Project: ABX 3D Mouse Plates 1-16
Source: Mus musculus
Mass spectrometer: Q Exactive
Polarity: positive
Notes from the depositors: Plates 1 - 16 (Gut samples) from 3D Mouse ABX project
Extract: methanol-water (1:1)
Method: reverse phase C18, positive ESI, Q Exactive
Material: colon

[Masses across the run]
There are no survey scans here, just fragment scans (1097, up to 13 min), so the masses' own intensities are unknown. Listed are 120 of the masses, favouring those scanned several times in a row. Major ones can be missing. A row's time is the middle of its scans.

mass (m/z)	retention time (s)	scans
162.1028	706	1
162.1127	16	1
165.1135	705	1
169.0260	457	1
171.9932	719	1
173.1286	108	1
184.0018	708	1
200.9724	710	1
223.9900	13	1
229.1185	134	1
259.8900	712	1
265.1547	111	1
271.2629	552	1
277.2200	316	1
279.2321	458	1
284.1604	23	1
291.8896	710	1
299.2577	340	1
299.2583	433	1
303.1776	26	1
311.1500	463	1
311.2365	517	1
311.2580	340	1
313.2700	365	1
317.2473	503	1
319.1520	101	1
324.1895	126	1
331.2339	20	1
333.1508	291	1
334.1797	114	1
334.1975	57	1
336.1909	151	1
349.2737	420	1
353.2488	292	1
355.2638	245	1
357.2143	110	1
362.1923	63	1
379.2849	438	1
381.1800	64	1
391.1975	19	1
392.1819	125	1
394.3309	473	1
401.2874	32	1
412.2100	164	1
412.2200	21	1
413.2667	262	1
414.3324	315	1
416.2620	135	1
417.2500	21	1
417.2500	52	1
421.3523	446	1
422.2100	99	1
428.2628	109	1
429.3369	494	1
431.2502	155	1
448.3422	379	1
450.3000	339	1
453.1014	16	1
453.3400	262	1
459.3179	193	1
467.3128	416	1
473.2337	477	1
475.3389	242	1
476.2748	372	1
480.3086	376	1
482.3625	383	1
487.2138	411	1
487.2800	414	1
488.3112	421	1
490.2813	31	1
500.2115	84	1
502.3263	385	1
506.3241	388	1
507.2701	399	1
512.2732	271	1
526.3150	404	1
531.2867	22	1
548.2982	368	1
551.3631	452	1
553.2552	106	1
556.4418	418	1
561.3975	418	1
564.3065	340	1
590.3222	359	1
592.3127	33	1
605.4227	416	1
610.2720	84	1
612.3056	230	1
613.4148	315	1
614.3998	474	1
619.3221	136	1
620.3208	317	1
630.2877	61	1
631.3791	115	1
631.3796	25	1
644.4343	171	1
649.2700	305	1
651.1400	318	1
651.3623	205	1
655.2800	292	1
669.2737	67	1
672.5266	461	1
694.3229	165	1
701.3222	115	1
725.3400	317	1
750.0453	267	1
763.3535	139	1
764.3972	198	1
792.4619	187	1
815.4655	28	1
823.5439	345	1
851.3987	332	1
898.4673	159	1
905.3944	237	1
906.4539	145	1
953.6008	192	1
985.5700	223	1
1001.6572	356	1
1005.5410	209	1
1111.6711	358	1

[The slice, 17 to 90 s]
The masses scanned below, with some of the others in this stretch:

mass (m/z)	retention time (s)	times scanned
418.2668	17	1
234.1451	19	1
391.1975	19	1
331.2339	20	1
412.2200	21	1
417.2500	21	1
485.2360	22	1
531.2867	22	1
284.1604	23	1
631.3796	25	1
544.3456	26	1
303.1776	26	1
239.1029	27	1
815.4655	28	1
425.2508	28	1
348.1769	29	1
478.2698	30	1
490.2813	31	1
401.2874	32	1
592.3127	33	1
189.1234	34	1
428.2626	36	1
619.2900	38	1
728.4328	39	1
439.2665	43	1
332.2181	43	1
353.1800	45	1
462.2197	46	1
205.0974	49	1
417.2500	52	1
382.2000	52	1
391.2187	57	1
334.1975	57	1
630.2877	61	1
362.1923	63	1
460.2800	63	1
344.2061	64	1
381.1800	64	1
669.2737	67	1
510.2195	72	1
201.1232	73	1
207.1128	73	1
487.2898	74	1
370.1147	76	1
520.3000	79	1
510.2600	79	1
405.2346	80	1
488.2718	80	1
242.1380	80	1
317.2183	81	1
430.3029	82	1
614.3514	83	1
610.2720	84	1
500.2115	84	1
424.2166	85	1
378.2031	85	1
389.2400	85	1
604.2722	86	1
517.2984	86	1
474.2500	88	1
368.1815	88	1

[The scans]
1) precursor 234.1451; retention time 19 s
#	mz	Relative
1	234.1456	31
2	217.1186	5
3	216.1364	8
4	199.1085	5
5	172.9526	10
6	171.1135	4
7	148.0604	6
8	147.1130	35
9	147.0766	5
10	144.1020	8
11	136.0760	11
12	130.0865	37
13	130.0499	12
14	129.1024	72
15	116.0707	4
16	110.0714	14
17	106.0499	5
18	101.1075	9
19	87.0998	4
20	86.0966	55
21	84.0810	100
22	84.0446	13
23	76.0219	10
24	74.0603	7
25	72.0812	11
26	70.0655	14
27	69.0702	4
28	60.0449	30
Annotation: Likely formula C9H19N3O4 ([M+H]+, ion C9H20N3O4+). Estimated probability 0.99. Likely class: Carboxylic acids and derivatives.
Peaks: 234.1456 C9H20N3O4+ precursor | 217.1186 C9H17N2O4+ | 199.1085 C9H15N2O3+ | 171.1135 C8H15N2O2+ | 148.0604 C5H10NO4+ | 147.1130 C6H15N2O2+ | 147.0766 C5H11N2O3+ | 144.1020 C7H14NO2+ | 136.0760 C8H10NO+ | 130.0865 C6H12NO2+ | 130.0499 C5H8NO3+ | 129.1024 C6H13N2O+ | 116.0707 C5H10NO2+ | 110.0714 C5H8N3+ | 106.0499 C3H8NO3+ | 101.1075 C5H13N2+ | 86.0966 C5H12N+ | 84.0810 C5H10N+ | 84.0446 C4H6NO+ | 74.0603 C3H8NO+ | 72.0812 C4H10N+ | 70.0655 C4H8N+ | 69.0702 C5H9+ | 60.0449 C2H6NO+
Chance of each structure for C9H19N3O4 [M+H]+: Seryl-lysine, NCCCCC(NC(=O)C(N)CO)C(=O)O, p=0.12 | other, p=0.88

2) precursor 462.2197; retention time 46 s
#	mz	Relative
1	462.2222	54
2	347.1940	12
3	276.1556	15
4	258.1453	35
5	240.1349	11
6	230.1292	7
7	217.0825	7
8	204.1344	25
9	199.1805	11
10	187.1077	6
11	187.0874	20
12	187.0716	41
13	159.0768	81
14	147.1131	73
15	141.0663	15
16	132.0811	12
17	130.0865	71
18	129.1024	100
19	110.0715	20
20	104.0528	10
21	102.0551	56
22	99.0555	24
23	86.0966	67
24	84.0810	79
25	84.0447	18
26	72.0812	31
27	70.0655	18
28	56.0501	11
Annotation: Likely formula C18H31N5O9 ([M+H]+, ion C18H32N5O9+). Estimated probability 0.96.
Peaks: 462.2222 C18H32N5O9+ precursor | 347.1940 C14H27N4O6+ | 276.1556 C11H22N3O5+ | 258.1453 C11H20N3O4+ | 240.1349 C11H18N3O3+ | 230.1292 C13H16N3O+ | 217.0825 C8H13N2O5+ | 204.1344 C8H18N3O3+ | 199.1805 C11H23N2O+ | 187.1077 C8H15N2O3+ | 187.0874 C11H11N2O+ | 187.0716 C7H11N2O4+ | 159.0768 C6H11N2O3+ | 147.1131 C6H15N2O2+ | 141.0663 C6H9N2O2+ | 132.0811 C9H10N+ | 130.0865 C6H12NO2+ | 129.1024 C6H13N2O+ | 110.0715 C5H8N3+ | 102.0551 C4H8NO2+ | 99.0555 C4H7N2O+ | 86.0966 C5H12N+ | 84.0810 C5H10N+ | 84.0447 C4H6NO+ | 72.0812 C4H10N+ | 70.0655 C4H8N+ | 56.0501 C3H6N+
Chance of each structure for C18H31N5O9 [M+H]+: CC(NC(=O)C(N)CC(=O)O)C(=O)NC(CCC(=O)O)C(=O)NC(CCCCN)C(=O)O (in silico), p=0.20 | other, p=0.80

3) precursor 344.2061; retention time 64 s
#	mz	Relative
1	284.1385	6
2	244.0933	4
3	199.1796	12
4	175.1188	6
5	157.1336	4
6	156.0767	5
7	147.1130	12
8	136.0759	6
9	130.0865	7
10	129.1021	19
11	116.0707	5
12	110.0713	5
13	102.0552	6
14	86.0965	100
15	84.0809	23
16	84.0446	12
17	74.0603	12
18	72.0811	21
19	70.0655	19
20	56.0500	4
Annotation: By mass alone: 147.1130 C6H15N2O2+, 136.0759 C8H10NO+, 130.0865 C6H12NO2+, 129.1021 C6H13N2O+, 110.0713 C5H8N3+, 102.0552 C4H8NO2+, 86.0965 C5H12N+, 84.0809 C5H10N+, 84.0446 C4H6NO+, 74.0603 C3H8NO+, 72.0811 C4H10N+, 70.0655 C4H8N+. Possible markers: 86.0965 (leucine or isoleucine immonium), 84.0809 (lysine or pipecolate immonium), 70.0655 (proline immonium). Tentative formulas, best first: C17H30NO6+ 0.11. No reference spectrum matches.

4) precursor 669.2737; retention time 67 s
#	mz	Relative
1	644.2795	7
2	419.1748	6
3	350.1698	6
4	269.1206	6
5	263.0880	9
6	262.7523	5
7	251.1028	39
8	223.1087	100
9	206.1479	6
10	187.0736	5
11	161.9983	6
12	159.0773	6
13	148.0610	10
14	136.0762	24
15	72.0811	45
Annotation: By mass alone: 159.0773 C6H11N2O3+, 148.0610 C5H10NO4+, 136.0762 C8H10NO+, 72.0811 C4H10N+. Possible markers: 136.0762 (tyrosine immonium). No confident formula. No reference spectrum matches.

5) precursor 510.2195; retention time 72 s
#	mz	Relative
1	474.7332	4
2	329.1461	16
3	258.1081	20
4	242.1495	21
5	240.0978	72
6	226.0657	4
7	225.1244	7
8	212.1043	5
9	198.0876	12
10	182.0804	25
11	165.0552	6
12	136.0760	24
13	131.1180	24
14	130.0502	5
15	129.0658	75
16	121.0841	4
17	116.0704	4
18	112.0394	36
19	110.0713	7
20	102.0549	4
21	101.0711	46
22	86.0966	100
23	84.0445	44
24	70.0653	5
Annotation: Likely formula C22H31N5O9 ([M+H]+, ion C22H32N5O9+). Estimated probability 0.92.
Peaks: 329.1461 C13H21N4O6+ | 258.1081 C10H16N3O5+ | 242.1495 C11H20N3O3+ | 240.0978 C10H14N3O4+ | 225.1244 C11H17N2O3+ | 198.0876 C8H12N3O3+ | 182.0804 C7H10N4O2+• | 165.0552 C9H9O3+ | 136.0760 C8H10NO+ | 131.1180 C6H15N2O+ | 130.0502 C5H8NO3+ | 129.0658 C5H9N2O2+ | 116.0704 C5H10NO2+ | 112.0394 C5H6NO2+ | 110.0713 C5H8N3+ | 102.0549 C4H8NO2+ | 101.0711 C4H9N2O+ | 86.0966 C5H12N+ | 84.0445 C4H6NO+ | 70.0653 C4H8N+
Chance of each structure for C22H31N5O9 [M+H]+: CC(=O)NC(CO)C(=O)NC(CCC(N)=O)C(=O)NC(C)C(=O)NC(Cc1ccc(O)cc1)C(=O)O (in silico), p=0.14 | other, p=0.86

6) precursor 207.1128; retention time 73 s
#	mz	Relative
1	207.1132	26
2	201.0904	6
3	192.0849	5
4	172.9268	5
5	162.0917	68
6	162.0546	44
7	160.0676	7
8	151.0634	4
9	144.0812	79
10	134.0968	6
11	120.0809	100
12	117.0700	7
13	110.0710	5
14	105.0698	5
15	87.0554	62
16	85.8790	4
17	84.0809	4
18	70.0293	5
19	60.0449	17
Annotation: Likely formula C11H14N2O2 ([M+H]+, ion C11H15N2O2+). Estimated probability 0.88.
Peaks: 207.1132 C11H15N2O2+ precursor | 162.0917 C10H12NO+ | 162.0546 C9H8NO2+ | 144.0812 C10H10N+ | 134.0968 C9H12N+ | 120.0809 C8H10N+ | 117.0700 C9H9+ | 105.0698 C8H9+ | 87.0554 C3H7N2O+ | 84.0809 C5H10N+ | 70.0293 C3H4NO+ | 60.0449 C2H6NO+
Chance of each structure for C11H14N2O2 [M+H]+: NC(=O)C1COC(c2ccccc2)CN1 (in silico), p=0.14 | other, p=0.86

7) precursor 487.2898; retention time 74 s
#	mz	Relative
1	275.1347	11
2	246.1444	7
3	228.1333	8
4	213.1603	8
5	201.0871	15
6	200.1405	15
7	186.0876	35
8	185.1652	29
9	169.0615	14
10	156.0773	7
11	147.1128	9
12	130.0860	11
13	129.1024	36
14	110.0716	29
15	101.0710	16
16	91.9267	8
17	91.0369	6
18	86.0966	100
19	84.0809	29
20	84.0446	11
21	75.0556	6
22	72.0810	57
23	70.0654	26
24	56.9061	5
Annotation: Best ion formula, uncertain: C21H39N6O7+. This ion alone may not settle the call. Estimated probability 0.50.
Peaks: 275.1347 C10H19N4O5+ | 246.1444 C10H20N3O4+ | 213.1603 C11H21N2O2+ | 201.0871 C8H13N2O4+ | 200.1405 C9H18N3O2+ | 186.0876 C7H12N3O3+ | 185.1652 C10H21N2O+ | 169.0615 C7H9N2O3+ | 156.0773 C6H10N3O2+ | 147.1128 C6H15N2O2+ | 130.0860 C6H12NO2+ | 129.1024 C6H13N2O+ | 110.0716 C5H8N3+ | 101.0710 C4H9N2O+ | 86.0966 C5H12N+ | 84.0809 C5H10N+ | 84.0446 C4H6NO+ | 75.0556 C2H7N2O+ | 72.0810 C4H10N+ | 70.0654 C4H8N+

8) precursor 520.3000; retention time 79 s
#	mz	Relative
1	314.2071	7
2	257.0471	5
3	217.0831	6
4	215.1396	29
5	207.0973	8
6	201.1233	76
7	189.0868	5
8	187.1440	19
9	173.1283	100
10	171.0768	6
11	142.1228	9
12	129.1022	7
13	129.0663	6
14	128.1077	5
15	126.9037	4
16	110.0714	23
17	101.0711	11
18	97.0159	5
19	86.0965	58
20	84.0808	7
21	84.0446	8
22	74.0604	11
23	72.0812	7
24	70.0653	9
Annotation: Likely formula C22H41N5O9 ([M+H]+, ion C22H42N5O9+). Estimated probability 0.82.
Peaks: 314.2071 C15H28N3O4+ | 217.0831 C8H13N2O5+ | 215.1396 C10H19N2O3+ | 207.0973 C7H15N2O5+ | 201.1233 C9H17N2O3+ | 189.0868 C7H13N2O4+ | 187.1440 C9H19N2O2+ | 173.1283 C8H17N2O2+ | 171.0768 C7H11N2O3+ | 142.1228 C8H16NO+ | 129.1022 C6H13N2O+ | 129.0663 C5H9N2O2+ | 128.1077 C7H14NO+ | 110.0714 C5H8N3+ | 101.0711 C4H9N2O+ | 86.0965 C5H12N+ | 84.0808 C5H10N+ | 84.0446 C4H6NO+ | 74.0604 C3H8NO+ | 72.0812 C4H10N+ | 70.0653 C4H8N+

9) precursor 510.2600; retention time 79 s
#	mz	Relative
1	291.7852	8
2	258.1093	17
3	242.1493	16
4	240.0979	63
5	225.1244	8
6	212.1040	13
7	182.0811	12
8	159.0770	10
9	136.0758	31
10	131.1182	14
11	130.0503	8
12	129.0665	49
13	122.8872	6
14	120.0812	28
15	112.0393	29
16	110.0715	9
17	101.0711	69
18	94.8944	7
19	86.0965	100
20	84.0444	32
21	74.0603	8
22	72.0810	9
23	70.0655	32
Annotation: Best ion formula, uncertain: C20H40N5O8S+. This ion alone may not settle the call. Estimated probability 0.53.
Peaks: 258.1093 C10H16N3O5+ | 242.1493 C11H20N3O3+ | 240.0979 C10H14N3O4+ | 225.1244 C11H17N2O3+ | 212.1040 C9H14N3O3+ | 182.0811 C9H12NO3+ | 159.0770 C6H11N2O3+ | 136.0758 C8H10NO+ | 131.1182 C6H15N2O+ | 130.0503 C5H8NO3+ | 129.0665 C5H9N2O2+ | 120.0812 C8H10N+ | 112.0393 C5H6NO2+ | 110.0715 C5H8N3+ | 101.0711 C4H9N2O+ | 86.0965 C5H12N+ | 84.0444 C4H6NO+ | 74.0603 C3H8NO+ | 72.0810 C4H10N+ | 70.0655 C4H8N+

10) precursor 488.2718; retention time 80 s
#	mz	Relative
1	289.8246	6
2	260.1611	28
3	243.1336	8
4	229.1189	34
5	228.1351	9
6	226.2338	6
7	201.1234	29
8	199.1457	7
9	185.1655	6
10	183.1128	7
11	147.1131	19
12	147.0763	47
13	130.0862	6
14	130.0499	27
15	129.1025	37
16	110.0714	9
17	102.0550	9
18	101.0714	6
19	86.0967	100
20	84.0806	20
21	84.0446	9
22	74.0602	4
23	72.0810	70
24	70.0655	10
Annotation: Best ion formula, uncertain: C21H38N5O8+. Estimated probability 0.68.
Peaks: 260.1611 C11H22N3O4+ | 243.1336 C11H19N2O4+ | 229.1189 C10H17N2O4+ | 228.1351 C10H18N3O3+ | 201.1234 C9H17N2O3+ | 185.1655 C10H21N2O+ | 183.1128 C9H15N2O2+ | 147.1131 C6H15N2O2+ | 147.0763 C5H11N2O3+ | 130.0862 C6H12NO2+ | 130.0499 C5H8NO3+ | 129.1025 C6H13N2O+ | 110.0714 C5H8N3+ | 102.0550 C4H8NO2+ | 101.0714 C4H9N2O+ | 86.0967 C5H12N+ | 84.0806 C5H10N+ | 84.0446 C4H6NO+ | 74.0602 C3H8NO+ | 72.0810 C4H10N+ | 70.0655 C4H8N+

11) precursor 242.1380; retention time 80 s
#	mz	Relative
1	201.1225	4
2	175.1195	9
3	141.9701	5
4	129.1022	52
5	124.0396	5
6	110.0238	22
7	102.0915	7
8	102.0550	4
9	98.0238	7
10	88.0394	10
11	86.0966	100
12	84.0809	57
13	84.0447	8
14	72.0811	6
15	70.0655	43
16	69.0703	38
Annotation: By mass alone: 124.0396 C6H6NO2+, 110.0238 C5H4NO2+, 102.0915 C5H12NO+, 98.0238 C4H4NO2+, 88.0394 C3H6NO2+, 86.0966 C5H12N+, 84.0809 C5H10N+, 84.0447 C4H6NO+, 72.0811 C4H10N+, 70.0655 C4H8N+, 69.0703 C5H9+. Possible markers: 86.0966 (leucine or isoleucine immonium), 84.0809 (lysine or pipecolate immonium), 70.0655 (proline immonium). No confident formula. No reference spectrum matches.

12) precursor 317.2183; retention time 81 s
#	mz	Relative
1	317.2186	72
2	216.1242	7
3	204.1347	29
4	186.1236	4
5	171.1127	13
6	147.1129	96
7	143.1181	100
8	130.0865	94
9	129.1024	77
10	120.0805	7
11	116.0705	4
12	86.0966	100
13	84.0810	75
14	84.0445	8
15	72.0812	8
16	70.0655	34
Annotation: Likely formula C14H28N4O4 ([M+H]+, ion C14H29N4O4+). Estimated probability 0.97. Likely class: Polypeptides.
Peaks: 317.2186 C14H29N4O4+ precursor | 216.1242 C10H18NO4+ | 204.1347 C8H18N3O3+ | 186.1236 C8H16N3O2+ | 171.1127 C8H15N2O2+ | 147.1129 C6H15N2O2+ | 143.1181 C7H15N2O+ | 130.0865 C6H12NO2+ | 129.1024 C6H13N2O+ | 120.0805 C8H10N+ | 116.0705 C5H10NO2+ | 86.0966 C5H12N+ | 84.0810 C5H10N+ | 84.0445 C4H6NO+ | 72.0812 C4H10N+ | 70.0655 C4H8N+
Chance of each structure for C14H28N4O4 [M+H]+: leucylglycyllysine, CC(C)CC(N)C(=O)NCC(=O)NC(CCCCN)C(=O)O, p=0.09 | isoleucylglycyllysine, CCC(C)C(N)C(=O)NCC(=O)NC(CCCCN)C(=O)O, p=0.07 | glycylisoleucyllysine, CCC(C)C(NC(=O)CN)C(=O)NC(CCCCN)C(=O)O, p=0.04 | other, p=0.80

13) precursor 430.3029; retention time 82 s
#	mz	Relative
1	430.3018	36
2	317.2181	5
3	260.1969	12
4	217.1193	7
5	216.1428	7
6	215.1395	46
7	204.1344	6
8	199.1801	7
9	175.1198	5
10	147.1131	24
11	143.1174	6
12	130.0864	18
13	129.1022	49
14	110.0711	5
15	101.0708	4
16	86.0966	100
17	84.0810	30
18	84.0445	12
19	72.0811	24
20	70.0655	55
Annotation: Tentatively CCC(C)C(N)C(=O)NC(C(=O)NC(C)C(=O)NC(CCCCN)C(=O)O)C(C)C or a related isomer (C20H39N5O5, [M+H]+). Estimated probability 0.52. Likely class: Polypeptides.
Peaks: 430.3018 C20H40N5O5+ precursor | 317.2181 C14H29N4O4+ | 260.1969 C12H26N3O3+ | 217.1193 C9H17N2O4+ | 215.1395 C10H19N2O3+ | 204.1344 C8H18N3O3+ | 199.1801 C11H23N2O+ | 175.1198 C6H15N4O2+ | 147.1131 C6H15N2O2+ | 143.1174 C7H15N2O+ | 130.0864 C6H12NO2+ | 129.1022 C6H13N2O+ | 110.0711 C5H8N3+ | 101.0708 C4H9N2O+ | 86.0966 C5H12N+ | 84.0810 C5H10N+ | 84.0445 C4H6NO+ | 72.0811 C4H10N+ | 70.0655 C4H8N+

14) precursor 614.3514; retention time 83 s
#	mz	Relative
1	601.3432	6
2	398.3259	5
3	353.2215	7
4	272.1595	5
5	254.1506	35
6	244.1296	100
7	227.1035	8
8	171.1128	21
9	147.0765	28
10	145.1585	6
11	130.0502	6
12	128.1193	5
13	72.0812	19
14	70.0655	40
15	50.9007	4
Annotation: Likely formula C27H47N7O9 ([M+H]+, ion C27H48N7O9+). Estimated probability 0.87.
Peaks: 254.1506 C12H20N3O3+ | 244.1296 C10H18N3O4+ | 171.1128 C8H15N2O2+ | 147.0765 C5H11N2O3+ | 145.1585 C9H21O+ | 130.0502 C5H8NO3+ | 128.1193 C6H14N3+ | 72.0812 C4H10N+ | 70.0655 C4H8N+

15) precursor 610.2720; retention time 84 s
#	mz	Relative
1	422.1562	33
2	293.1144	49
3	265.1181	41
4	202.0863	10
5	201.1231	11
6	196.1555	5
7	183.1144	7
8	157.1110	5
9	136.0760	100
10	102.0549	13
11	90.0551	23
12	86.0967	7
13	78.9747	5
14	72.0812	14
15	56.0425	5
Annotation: Likely formula C27H39N5O11 ([M+H]+, ion C27H40N5O11+). Estimated probability 0.80.
Peaks: 422.1562 C19H24N3O8+ | 293.1144 C14H17N2O5+ | 265.1181 C13H17N2O4+ | 202.0863 C12H12NO2+ | 201.1231 C9H17N2O3+ | 196.1555 C9H18N5+ | 136.0760 C8H10NO+ | 102.0549 C4H8NO2+ | 90.0551 C3H8NO2+ | 86.0967 C5H12N+ | 72.0812 C4H10N+

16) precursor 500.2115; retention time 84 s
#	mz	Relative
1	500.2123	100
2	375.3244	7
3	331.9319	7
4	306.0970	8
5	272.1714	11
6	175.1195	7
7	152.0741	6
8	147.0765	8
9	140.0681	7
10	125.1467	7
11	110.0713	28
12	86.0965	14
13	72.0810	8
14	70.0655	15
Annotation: By mass alone: 147.0765 C5H11N2O3+, 110.0713 C5H8N3+, 86.0965 C5H12N+, 72.0810 C4H10N+, 70.0655 C4H8N+. Possible markers: 110.0713 (histidine immonium), 86.0965 (leucine or isoleucine immonium), 70.0655 (proline immonium). No confident formula. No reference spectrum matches.

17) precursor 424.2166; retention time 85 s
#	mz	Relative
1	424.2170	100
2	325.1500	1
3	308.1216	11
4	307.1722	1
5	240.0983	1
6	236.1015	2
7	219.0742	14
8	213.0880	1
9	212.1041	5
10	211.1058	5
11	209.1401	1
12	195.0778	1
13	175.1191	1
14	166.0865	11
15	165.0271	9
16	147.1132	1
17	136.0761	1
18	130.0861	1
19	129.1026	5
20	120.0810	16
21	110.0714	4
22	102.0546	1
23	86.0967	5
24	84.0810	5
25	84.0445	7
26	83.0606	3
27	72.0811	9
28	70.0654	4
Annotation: By mass alone: 147.1132 C6H15N2O2+, 136.0761 C8H10NO+, 130.0861 C6H12NO2+, 129.1026 C6H13N2O+, 120.0810 C8H10N+, 110.0714 C5H8N3+, 102.0546 C4H8NO2+, 86.0967 C5H12N+, 84.0810 C5H10N+, 84.0445 C4H6NO+, 83.0606 C4H7N2+, 72.0811 C4H10N+, 70.0654 C4H8N+. Possible markers: 120.0810 (phenylalanine immonium), 110.0714 (histidine immonium), 86.0967 (leucine or isoleucine immonium). No confident formula. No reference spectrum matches.

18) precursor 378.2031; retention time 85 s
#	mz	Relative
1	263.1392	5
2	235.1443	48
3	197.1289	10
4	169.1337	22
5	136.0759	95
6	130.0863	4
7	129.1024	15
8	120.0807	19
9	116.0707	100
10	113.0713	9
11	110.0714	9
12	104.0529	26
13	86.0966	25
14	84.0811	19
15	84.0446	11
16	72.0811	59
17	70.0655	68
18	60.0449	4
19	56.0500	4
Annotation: Tentatively Val-Tyr-Pro, CC(C)C(N)C(=O)NC(Cc1ccc(O)cc1)C(=O)N1CCCC1C(=O)O or a related isomer (C19H27N3O5, [M+H]+). Estimated probability 0.52.
Peaks: 263.1392 C14H19N2O3+ | 235.1443 C13H19N2O2+ | 197.1289 C10H17N2O2+ | 169.1337 C9H17N2O+ | 136.0759 C8H10NO+ | 130.0863 C6H12NO2+ | 129.1024 C6H13N2O+ | 120.0807 C8H10N+ | 116.0707 C5H10NO2+ | 113.0713 C5H9N2O+ | 110.0714 C5H8N3+ | 86.0966 C5H12N+ | 84.0811 C5H10N+ | 84.0446 C4H6NO+ | 72.0811 C4H10N+ | 70.0655 C4H8N+ | 60.0449 C2H6NO+ | 56.0500 C3H6N+
Chance of each structure for C19H27N3O5 [M+H]+: Val-Tyr-Pro, CC(C)C(N)C(=O)NC(Cc1ccc(O)cc1)C(=O)N1CCCC1C(=O)O, p=0.25 | Tyr-Val-Pro, CC(C)C(NC(=O)C(N)Cc1ccc(O)cc1)C(=O)N1CCCC1C(=O)O, p=0.21 | other, p=0.54

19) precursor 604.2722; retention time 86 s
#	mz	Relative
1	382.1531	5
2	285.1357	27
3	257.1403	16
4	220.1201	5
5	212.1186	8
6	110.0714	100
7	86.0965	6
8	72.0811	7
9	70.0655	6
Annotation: Best ion formula, uncertain: C27H38N7O9+. Estimated probability 0.67.
Peaks: 285.1357 C15H17N4O2+ | 257.1403 C14H17N4O+ | 220.1201 C10H14N5O+ | 212.1186 C13H14N3+ | 110.0714 C5H8N3+ | 86.0965 C5H12N+ | 72.0811 C4H10N+ | 70.0655 C4H8N+

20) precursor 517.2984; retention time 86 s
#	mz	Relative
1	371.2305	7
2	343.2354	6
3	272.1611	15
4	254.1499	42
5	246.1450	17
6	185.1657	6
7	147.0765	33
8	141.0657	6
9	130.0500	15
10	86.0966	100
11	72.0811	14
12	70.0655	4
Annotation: Best ion formula, uncertain: C22H41N6O8+. Estimated probability 0.73. Likely class: Carboxylic acids and derivatives.
Peaks: 371.2305 C17H31N4O5+ | 343.2354 C16H31N4O4+ | 272.1611 C12H22N3O4+ | 254.1499 C12H20N3O3+ | 246.1450 C10H20N3O4+ | 185.1657 C10H21N2O+ | 147.0765 C5H11N2O3+ | 141.0657 C6H9N2O2+ | 130.0500 C5H8NO3+ | 86.0966 C5H12N+ | 72.0811 C4H10N+ | 70.0655 C4H8N+

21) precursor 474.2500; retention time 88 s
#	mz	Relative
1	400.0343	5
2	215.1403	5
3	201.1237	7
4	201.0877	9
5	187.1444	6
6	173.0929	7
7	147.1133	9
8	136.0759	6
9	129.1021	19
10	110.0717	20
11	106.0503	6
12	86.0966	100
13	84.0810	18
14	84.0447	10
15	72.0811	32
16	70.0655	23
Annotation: By mass alone: 173.0929 C7H13N2O3+, 147.1133 C6H15N2O2+, 136.0759 C8H10NO+, 110.0717 C5H8N3+, 106.0503 C3H8NO3+, 86.0966 C5H12N+, 84.0810 C5H10N+, 84.0447 C4H6NO+, 72.0811 C4H10N+, 70.0655 C4H8N+. Possible markers: 110.0717 (histidine immonium), 86.0966 (leucine or isoleucine immonium), 84.0810 (lysine or pipecolate immonium). Tentative formulas, best first: C27H32N5O3+ 0.17. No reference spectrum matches.

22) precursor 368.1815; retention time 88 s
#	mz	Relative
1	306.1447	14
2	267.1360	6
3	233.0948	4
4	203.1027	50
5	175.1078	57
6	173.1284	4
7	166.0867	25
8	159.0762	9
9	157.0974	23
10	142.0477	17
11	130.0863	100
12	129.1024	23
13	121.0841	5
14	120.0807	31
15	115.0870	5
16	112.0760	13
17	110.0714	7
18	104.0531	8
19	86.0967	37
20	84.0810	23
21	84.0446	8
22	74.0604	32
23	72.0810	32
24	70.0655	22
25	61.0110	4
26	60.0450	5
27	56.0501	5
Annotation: Tentatively Thr-Thr-Phe, CC(O)C(N)C(=O)NC(C(=O)NC(Cc1ccccc1)C(=O)O)C(C)O or a related isomer (C17H25N3O6, [M+H]+). Estimated probability 0.68.
Peaks: 306.1447 C15H20N3O4+ | 203.1027 C8H15N2O4+ | 175.1078 C7H15N2O3+ | 173.1284 C8H17N2O2+ | 166.0867 C9H12NO2+ | 159.0762 C6H11N2O3+ | 157.0974 C7H13N2O2+ | 130.0863 C6H12NO2+ | 129.1024 C6H13N2O+ | 120.0807 C8H10N+ | 115.0870 C5H11N2O+ | 112.0760 C6H10NO+ | 110.0714 C5H8N3+ | 86.0967 C5H12N+ | 84.0810 C5H10N+ | 84.0446 C4H6NO+ | 74.0604 C3H8NO+ | 72.0810 C4H10N+ | 70.0655 C4H8N+ | 60.0450 C2H6NO+ | 56.0501 C3H6N+

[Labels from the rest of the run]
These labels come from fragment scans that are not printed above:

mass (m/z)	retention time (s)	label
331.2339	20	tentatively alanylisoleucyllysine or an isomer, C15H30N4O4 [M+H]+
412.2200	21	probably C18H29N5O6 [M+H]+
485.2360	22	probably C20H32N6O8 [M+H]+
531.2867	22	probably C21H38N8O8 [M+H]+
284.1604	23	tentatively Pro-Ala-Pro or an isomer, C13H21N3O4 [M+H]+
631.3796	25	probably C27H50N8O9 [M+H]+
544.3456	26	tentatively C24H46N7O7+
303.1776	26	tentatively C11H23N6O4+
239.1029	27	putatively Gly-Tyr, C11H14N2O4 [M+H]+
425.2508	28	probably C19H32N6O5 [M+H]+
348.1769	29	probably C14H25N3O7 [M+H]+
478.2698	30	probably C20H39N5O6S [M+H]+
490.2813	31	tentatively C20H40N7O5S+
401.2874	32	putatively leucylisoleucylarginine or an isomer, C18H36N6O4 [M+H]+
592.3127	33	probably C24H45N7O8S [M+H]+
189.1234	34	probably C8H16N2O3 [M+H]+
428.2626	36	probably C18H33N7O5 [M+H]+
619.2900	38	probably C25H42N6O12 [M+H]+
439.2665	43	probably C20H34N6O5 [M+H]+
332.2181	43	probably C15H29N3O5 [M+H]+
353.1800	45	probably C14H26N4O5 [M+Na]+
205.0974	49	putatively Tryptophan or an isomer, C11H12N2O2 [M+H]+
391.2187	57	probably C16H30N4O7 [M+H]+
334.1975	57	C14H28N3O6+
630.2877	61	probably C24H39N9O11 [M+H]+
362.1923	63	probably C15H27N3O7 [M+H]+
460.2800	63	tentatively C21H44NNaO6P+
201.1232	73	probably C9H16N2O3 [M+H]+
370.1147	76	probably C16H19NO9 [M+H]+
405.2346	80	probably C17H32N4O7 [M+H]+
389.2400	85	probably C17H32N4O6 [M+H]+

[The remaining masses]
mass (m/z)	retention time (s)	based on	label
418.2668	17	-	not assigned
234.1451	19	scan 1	probably C9H19N3O4 [M+H]+
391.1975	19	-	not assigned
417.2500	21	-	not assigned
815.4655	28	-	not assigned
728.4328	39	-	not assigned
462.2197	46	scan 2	probably C18H31N5O9 [M+H]+
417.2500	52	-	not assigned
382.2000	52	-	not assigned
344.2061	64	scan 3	not assigned
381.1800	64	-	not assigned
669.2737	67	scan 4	not assigned
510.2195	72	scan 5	probably C22H31N5O9 [M+H]+
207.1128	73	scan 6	probably C11H14N2O2 [M+H]+
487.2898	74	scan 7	tentatively C21H39N6O7+
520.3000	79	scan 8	probably C22H41N5O9 [M+H]+
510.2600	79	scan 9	tentatively C20H40N5O8S+
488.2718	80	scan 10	tentatively C21H38N5O8+
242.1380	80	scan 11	not assigned
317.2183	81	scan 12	probably C14H28N4O4 [M+H]+
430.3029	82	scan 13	tentatively CCC(C)C(N)C(=O)NC(C(=O)NC(C)C(=O)NC(CCCCN)C(=O)O)C(C)C or an isomer, C20H39N5O5 [M+H]+
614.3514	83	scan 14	probably C27H47N7O9 [M+H]+
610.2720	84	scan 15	probably C27H39N5O11 [M+H]+
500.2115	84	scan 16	not assigned
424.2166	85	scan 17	not assigned
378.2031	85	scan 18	tentatively Val-Tyr-Pro or an isomer, C19H27N3O5 [M+H]+
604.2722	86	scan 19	tentatively C27H38N7O9+
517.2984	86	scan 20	tentatively C22H41N6O8+
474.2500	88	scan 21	not assigned
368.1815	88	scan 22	tentatively Thr-Thr-Phe or an isomer, C17H25N3O6 [M+H]+